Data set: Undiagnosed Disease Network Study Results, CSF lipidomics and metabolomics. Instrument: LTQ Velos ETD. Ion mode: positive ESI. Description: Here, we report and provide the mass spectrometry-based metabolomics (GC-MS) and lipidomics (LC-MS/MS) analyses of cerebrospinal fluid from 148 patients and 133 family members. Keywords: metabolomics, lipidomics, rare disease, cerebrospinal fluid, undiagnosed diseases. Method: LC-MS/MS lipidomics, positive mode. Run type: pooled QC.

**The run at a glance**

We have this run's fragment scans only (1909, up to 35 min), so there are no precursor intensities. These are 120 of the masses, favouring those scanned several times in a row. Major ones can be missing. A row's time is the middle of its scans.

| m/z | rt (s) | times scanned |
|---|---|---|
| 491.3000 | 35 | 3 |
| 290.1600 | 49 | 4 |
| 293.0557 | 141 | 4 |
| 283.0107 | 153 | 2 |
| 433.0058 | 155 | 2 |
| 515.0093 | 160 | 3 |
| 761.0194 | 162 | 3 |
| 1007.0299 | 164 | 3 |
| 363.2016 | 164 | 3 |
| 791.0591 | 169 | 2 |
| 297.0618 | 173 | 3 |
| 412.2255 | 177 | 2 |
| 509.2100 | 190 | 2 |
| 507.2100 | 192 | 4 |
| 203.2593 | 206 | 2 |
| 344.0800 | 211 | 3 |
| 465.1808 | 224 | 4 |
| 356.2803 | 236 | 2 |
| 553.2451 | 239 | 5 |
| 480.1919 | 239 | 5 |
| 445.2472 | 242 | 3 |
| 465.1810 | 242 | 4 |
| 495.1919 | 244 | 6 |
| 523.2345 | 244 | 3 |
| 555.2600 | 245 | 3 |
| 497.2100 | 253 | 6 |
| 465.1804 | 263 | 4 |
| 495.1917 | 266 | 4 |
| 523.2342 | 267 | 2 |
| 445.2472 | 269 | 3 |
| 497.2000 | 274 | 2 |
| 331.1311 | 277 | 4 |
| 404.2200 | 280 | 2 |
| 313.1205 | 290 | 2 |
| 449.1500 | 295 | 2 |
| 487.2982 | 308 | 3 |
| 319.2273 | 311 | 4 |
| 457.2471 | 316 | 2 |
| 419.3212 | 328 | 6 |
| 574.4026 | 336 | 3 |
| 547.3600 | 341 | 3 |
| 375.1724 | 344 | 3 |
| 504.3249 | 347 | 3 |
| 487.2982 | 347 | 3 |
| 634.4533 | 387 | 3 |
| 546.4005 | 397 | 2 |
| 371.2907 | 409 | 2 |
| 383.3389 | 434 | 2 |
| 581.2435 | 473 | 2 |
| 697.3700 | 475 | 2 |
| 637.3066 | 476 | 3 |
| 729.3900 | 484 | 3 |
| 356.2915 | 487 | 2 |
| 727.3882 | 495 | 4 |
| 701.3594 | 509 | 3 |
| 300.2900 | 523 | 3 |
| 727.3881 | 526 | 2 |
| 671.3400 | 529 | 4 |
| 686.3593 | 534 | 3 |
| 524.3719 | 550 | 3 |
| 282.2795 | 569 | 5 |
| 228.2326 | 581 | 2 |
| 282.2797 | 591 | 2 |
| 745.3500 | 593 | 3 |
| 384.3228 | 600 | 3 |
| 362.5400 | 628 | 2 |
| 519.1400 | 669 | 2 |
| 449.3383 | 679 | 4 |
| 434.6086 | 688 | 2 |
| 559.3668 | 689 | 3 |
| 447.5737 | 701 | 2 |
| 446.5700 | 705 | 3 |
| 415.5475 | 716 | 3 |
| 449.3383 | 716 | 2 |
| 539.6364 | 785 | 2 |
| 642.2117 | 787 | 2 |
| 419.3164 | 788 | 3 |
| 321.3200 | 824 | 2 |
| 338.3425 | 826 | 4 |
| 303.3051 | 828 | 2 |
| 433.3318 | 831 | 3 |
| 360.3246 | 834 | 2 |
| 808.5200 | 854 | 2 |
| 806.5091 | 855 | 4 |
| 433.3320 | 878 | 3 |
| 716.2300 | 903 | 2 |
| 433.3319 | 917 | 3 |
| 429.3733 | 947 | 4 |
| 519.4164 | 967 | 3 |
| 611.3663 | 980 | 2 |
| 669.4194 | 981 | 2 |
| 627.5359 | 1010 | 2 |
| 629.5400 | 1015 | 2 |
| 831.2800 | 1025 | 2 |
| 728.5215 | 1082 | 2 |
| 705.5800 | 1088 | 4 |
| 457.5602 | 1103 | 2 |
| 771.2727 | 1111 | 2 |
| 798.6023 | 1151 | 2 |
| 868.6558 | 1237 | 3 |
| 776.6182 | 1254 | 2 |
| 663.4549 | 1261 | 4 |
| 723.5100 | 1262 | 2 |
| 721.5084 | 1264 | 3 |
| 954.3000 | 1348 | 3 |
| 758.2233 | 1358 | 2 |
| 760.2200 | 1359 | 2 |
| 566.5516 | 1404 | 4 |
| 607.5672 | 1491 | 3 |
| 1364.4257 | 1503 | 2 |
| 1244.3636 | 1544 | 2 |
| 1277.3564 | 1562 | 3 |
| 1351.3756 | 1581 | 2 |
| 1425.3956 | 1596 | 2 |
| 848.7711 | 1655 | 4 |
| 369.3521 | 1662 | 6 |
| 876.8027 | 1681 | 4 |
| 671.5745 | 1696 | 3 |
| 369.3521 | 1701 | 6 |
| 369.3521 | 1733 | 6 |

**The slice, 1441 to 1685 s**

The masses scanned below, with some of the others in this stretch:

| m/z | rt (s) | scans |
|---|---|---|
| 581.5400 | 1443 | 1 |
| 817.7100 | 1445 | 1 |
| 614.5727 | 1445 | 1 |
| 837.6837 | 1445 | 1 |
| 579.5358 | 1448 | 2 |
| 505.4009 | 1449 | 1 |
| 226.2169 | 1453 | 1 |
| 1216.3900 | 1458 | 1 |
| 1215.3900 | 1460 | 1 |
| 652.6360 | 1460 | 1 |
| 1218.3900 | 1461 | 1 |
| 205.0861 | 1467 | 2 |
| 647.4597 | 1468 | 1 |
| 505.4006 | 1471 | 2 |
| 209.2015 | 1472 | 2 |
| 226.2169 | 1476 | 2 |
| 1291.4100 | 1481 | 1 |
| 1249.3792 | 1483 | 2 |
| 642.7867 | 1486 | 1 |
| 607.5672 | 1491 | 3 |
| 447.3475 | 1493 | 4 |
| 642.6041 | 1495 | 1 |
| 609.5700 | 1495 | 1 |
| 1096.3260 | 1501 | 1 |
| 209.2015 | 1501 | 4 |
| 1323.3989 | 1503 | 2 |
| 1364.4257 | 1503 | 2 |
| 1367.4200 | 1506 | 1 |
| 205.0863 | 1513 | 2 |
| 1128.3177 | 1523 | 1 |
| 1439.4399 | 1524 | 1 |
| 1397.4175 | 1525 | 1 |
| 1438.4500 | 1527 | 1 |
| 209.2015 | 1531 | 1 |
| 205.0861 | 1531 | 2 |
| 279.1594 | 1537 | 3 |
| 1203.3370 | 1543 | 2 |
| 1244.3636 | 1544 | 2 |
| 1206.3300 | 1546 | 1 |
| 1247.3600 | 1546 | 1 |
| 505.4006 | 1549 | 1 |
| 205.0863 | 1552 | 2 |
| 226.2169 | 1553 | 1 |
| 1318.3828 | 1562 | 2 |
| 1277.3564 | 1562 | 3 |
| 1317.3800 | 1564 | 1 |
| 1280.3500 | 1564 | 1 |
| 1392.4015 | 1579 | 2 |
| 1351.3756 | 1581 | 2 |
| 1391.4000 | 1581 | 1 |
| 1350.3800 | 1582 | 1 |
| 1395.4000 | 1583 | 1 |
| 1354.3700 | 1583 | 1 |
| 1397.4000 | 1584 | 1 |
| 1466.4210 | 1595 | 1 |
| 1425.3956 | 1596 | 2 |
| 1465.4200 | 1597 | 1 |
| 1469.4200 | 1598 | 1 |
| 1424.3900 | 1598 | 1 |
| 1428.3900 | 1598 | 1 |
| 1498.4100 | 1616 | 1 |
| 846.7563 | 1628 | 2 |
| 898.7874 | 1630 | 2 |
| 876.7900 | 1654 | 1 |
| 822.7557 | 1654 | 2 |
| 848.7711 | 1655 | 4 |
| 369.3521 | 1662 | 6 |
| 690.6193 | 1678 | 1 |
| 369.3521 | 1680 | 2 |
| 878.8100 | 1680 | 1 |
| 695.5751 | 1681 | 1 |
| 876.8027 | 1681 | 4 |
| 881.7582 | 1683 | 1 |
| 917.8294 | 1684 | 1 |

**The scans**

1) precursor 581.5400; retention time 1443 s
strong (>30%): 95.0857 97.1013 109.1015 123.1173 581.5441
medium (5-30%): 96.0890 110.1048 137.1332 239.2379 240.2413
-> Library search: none. Formula: undetermined. Small ions: 137.1332 C10H17+, 123.1173 C9H15+, 109.1015 C8H13+, 97.1013 C7H13+, 95.0857 C7H11+.

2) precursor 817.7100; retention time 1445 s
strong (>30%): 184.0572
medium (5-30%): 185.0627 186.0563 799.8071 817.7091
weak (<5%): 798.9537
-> Best ion formula, uncertain: C47H96N2O6P+. The selected precursor is its M+2 isotope peak.

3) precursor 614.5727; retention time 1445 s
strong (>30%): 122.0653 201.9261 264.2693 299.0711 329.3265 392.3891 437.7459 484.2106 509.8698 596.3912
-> Best ion formula, uncertain: C37H76NO5+.

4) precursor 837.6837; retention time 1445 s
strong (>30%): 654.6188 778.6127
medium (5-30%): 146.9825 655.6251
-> Probably SM 42:1;O2, C47H95N2O6P, as [M+Na]+.
Assigned peaks: 778.6127 C44H86NNaO6P+ loss of C3H9N | 146.9825 C2H5NaO4P+

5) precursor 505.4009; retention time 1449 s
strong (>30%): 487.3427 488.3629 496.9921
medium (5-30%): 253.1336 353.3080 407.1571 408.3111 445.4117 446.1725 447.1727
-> Best ion formula, uncertain: C30H53N2O4+. This scan alone may not settle the call.

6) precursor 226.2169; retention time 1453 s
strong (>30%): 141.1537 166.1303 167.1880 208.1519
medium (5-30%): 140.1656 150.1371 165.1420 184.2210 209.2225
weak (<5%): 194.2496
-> Best ion formula, uncertain: C14H28NO+. This scan alone may not settle the call.

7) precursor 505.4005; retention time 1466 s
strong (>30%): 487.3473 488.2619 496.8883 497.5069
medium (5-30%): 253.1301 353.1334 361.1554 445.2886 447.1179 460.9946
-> Best ion formula, uncertain: C30H53N2O4+. This scan alone may not settle the call. Some main peaks are unassigned, so the spectrum may be mixed.

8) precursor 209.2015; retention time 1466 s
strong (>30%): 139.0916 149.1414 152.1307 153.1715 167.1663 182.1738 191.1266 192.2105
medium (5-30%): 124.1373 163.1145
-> The ion is C13H25N2+. This scan alone may not settle the call.

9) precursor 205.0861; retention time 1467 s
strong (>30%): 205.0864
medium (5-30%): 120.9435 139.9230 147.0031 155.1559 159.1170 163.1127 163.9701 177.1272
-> Best ion formula, uncertain: C12H13O3+. This scan alone may not settle the call.

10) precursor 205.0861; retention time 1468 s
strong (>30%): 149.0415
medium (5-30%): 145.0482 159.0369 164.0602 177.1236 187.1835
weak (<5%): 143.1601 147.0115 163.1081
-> Best ion formula, uncertain: C12H13O3+. This scan alone may not settle the call. Some main peaks are unassigned, so the spectrum may be mixed.

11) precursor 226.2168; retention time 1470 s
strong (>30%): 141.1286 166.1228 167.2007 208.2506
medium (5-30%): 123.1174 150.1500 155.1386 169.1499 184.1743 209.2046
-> Best ion formula, uncertain: C14H28NO+. This scan alone may not settle the call.

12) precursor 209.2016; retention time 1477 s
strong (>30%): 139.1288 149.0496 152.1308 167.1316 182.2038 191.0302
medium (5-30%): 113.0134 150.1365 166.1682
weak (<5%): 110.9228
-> The ion is C13H25N2+. This scan alone may not settle the call.

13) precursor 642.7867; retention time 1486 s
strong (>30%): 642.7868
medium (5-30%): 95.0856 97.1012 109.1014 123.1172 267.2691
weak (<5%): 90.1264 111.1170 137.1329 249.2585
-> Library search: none. Formula: undetermined. Small ions: 137.1329 C10H17+, 123.1172 C9H15+, 111.1170 C8H15+, 109.1014 C8H13+, 97.1012 C7H13+, 95.0856 C7H11+.

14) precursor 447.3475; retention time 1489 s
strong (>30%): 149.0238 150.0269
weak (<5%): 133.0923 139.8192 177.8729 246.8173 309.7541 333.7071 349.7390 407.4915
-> [M+H]+ of C28H46O4; a weak lead is Didecyl phthalate, CCCCCCCCCCOC(=O)c1ccccc1C(=O)OCCCCCCCCCC or something close to it. Likely class: Benzene and substituted derivatives.
Chance of each structure for C28H46O4 [M+H]+: Didecyl phthalate, CCCCCCCCCCOC(=O)c1ccccc1C(=O)OCCCCCCCCCC (0.17) | bis(2-propylheptyl) benzene-1,2-dicarboxylate, CCCCCC(CCC)COC(=O)c1ccccc1C(=O)OCC(CCC)CCCCC (0.10) | other (0.73)
Assigned peaks: 149.0238 C8H5O3+

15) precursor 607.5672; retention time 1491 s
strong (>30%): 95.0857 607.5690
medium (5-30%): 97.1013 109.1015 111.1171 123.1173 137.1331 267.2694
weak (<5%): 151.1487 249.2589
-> The ion is C39H75O4+. Likely class: Glycerolipids.
Assigned peaks: 607.5690 precursor | 267.2694 C18H35O+ | 249.2589 C18H33+ | 151.1487 C11H19+ | 137.1331 C10H17+ | 123.1173 C9H15+ | 111.1171 C8H15+ | 109.1015 C8H13+ | 97.1013 C7H13+ | 95.0857 C7H11+

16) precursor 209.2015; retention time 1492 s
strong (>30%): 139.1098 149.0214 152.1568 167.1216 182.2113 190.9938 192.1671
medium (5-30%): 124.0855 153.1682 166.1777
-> Best ion formula, uncertain: C13H25N2+. This scan alone may not settle the call.

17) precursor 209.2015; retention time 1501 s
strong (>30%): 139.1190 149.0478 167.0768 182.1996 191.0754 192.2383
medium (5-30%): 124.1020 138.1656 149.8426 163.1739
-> The ion is C13H25N2+. This scan alone may not settle the call.

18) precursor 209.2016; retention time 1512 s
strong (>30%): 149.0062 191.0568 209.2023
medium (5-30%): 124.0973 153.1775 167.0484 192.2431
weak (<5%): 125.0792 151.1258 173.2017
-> The ion is C13H25N2+. This scan alone may not settle the call.

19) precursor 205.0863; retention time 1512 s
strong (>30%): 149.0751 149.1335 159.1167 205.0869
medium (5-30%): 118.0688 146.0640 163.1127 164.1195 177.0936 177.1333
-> Best ion formula, uncertain: C12H13O3+. This scan alone may not settle the call.

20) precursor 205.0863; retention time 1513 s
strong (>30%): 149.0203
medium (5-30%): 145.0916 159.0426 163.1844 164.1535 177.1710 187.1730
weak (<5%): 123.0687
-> The ion is C12H13O3+. This scan alone may not settle the call. Some main peaks are unassigned, so the spectrum may be mixed.

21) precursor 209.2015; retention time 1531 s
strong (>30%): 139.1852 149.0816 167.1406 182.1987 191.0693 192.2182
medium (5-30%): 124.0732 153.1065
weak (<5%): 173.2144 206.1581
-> The ion is C13H25N2+. This scan alone may not settle the call.

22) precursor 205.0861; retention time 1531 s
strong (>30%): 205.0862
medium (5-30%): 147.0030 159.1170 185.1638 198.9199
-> Best ion formula, uncertain: C12H13O3+. This scan alone may not settle the call.

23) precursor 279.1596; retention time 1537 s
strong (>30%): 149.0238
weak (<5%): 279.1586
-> C16H23O4+; most likely C16H22O4 as [M+H]+. No structure assigned. Likely class: Benzene and substituted derivatives.
Chance of each structure for C16H22O4 [M+H]+: Dibutyl phthalate, CCCCOC(=O)c1ccccc1C(=O)OCCCC (0.30) | Diisobutyl phthalate, CC(C)COC(=O)c1ccccc1C(=O)OCC(C)C (0.06) | Octyl hydrogen phthalate, CCCCCCCCOC(=O)c1ccccc1C(=O)O (0.05) | other (0.59)
Assigned peaks: 279.1586 precursor | 149.0238 C8H5O3+

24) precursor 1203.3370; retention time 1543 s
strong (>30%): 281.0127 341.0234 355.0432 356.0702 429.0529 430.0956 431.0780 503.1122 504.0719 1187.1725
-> Reads as siloxane background ion. This scan alone may not settle the call.

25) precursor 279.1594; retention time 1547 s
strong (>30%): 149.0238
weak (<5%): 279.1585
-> C16H23O4+; most likely C16H22O4 as [M+H]+. No structure assigned. Likely class: Benzene and substituted derivatives.
Assigned peaks: 279.1585 precursor | 149.0238 C8H5O3+

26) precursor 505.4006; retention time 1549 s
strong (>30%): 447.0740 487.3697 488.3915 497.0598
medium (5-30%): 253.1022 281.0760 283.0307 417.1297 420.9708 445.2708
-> Best ion formula, uncertain: C30H53N2O4+. This scan alone may not settle the call.

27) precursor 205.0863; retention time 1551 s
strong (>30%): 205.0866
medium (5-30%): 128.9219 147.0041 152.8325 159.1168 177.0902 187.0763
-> Best ion formula, uncertain: C12H13O3+.

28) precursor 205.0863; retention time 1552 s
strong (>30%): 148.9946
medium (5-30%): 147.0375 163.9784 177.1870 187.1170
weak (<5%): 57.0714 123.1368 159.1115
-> Best ion formula, uncertain: C12H13O3+. This scan alone may not settle the call. Some main peaks are unassigned, so the spectrum may be mixed.

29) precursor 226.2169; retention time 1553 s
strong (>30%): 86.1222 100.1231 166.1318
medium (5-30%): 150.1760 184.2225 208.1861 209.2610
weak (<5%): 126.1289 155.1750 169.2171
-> Best ion formula, uncertain: C14H28NO+. This scan alone may not settle the call. Some main peaks are unassigned, so the spectrum may be mixed.

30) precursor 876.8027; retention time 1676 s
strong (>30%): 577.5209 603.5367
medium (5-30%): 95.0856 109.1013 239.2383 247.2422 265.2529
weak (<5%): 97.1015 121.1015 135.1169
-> triacylglycerol; TG 52:2; C55H102O6; [M+NH4]+. Only the total of carbons and double bonds is known.
Assigned peaks: 603.5367 C39H71O4+ | 577.5209 C37H69O4+ | 265.2529 C18H33O+ | 247.2422 C18H31+ | 239.2383 C16H31O+ | 121.1015 C9H13+ | 109.1013 C8H13+ | 97.1015 C7H13+ | 95.0856 C7H11+

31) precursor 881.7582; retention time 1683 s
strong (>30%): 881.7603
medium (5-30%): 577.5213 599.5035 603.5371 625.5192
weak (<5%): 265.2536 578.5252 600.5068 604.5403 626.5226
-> Elutes with scan 30, and together they fit one molecule, C55H102O6, as [M+NH4]+ there and [M+Na]+ here. That would make the ion C55H102NaO6+.
Assigned peaks: 881.7603 precursor | 625.5192 C39H70NaO4+ | 603.5371 C39H71O4+ | 577.5213 C37H69O4+ | 265.2536 C18H33O+

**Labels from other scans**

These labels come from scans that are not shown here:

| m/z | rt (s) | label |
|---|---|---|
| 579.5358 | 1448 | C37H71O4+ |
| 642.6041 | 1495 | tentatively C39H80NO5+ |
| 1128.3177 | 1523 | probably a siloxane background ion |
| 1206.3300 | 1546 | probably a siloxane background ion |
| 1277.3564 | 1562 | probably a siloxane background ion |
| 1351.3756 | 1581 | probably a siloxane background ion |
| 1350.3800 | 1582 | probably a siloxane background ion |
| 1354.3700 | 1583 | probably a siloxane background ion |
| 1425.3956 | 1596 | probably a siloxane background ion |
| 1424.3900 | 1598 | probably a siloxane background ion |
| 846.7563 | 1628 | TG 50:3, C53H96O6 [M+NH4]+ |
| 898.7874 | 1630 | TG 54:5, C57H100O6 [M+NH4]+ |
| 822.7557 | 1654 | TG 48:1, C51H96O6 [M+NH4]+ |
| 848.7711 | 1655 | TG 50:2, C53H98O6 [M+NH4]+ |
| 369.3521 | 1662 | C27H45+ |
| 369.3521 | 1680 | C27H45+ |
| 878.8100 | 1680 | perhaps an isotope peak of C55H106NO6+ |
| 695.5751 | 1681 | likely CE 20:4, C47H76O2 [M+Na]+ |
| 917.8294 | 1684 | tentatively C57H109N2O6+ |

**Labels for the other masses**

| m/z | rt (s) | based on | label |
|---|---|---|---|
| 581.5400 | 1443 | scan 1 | unlabelled |
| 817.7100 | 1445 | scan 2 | perhaps an isotope peak of C47H96N2O6P+ |
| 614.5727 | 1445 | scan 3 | tentatively C37H76NO5+ |
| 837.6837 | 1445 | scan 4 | likely SM 42:1;O2, C47H95N2O6P [M+Na]+ |
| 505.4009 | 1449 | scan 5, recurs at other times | tentatively C30H53N2O4+ (perhaps background, or a peak's tail) |
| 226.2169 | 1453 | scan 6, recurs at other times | tentatively C14H28NO+ (perhaps background, or a peak's tail) |
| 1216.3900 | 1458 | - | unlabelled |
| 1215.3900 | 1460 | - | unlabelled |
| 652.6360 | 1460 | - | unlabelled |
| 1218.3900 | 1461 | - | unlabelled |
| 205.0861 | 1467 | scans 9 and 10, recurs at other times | tentatively C12H13O3+ (perhaps background, or a peak's tail) |
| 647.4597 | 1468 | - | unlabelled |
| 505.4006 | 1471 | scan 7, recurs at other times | tentatively C30H53N2O4+ (the spectrum may be mixed) (perhaps background, or a peak's tail) |
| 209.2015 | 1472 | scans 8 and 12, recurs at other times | probably C13H25N2+ (perhaps background, or a peak's tail) |
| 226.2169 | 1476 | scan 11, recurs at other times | tentatively C14H28NO+ (perhaps background, or a peak's tail) |
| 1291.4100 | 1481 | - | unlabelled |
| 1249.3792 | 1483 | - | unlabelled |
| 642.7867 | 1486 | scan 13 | unlabelled |
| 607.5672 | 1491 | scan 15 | C39H75O4+ |
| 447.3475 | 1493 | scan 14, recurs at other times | tentatively Didecyl phthalate or an isomer, C28H46O4 [M+H]+, usually a lab contaminant (perhaps background, or a peak's tail) |
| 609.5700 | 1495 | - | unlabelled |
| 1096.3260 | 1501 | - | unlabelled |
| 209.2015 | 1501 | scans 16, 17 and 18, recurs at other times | tentatively C13H25N2+ (perhaps background, or a peak's tail) |
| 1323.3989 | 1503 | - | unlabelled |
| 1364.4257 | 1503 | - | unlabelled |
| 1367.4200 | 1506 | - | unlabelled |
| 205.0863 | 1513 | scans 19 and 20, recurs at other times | tentatively C12H13O3+ (perhaps background, or a peak's tail) |
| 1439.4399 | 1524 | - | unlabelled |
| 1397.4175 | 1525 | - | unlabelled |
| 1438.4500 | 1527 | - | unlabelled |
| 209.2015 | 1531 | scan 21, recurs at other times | probably C13H25N2+ (perhaps background, or a peak's tail) |
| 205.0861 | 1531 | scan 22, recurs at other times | tentatively C12H13O3+ (perhaps background, or a peak's tail) |
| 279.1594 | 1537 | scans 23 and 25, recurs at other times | probably C16H22O4 [M+H]+ (perhaps background, or a peak's tail) |
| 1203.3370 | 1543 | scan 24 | probably a siloxane background ion |
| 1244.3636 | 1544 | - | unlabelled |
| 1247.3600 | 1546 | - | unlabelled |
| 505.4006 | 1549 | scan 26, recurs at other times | tentatively C30H53N2O4+ (perhaps background, or a peak's tail) |
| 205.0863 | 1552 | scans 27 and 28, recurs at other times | tentatively C12H13O3+ (perhaps background, or a peak's tail) |
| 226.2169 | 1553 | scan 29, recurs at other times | tentatively C14H28NO+ (the spectrum may be mixed) (perhaps background, or a peak's tail) |
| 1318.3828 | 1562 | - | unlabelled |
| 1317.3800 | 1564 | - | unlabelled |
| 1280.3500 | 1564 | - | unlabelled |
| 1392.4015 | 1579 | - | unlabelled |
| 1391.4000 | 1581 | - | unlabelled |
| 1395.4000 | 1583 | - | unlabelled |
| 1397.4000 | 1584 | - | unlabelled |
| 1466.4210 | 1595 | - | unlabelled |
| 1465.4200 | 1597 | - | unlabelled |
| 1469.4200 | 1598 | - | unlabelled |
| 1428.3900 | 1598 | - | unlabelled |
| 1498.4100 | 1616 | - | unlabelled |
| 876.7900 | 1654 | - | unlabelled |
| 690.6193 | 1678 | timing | probably [M+NH4]+ of the molecule that gives 695.5751 (likely CE 20:4) |
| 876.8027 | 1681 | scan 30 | TG 52:2, C55H102O6 [M+NH4]+ |
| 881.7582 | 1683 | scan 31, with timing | probably [M+Na]+ of the molecule that gives 876.8027 (TG 52:2) |

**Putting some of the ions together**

- At 1681 s, 2 masses probably come from one molecule, likely CE 20:4 (C47H76O2): 695.5751 [M+Na]+ and 690.6193 [M+NH4]+.
- At 1681 s, 2 masses probably come from one molecule, TG 52:2 (C55H102O6): 876.8027 [M+NH4]+ and 881.7582 [M+Na]+.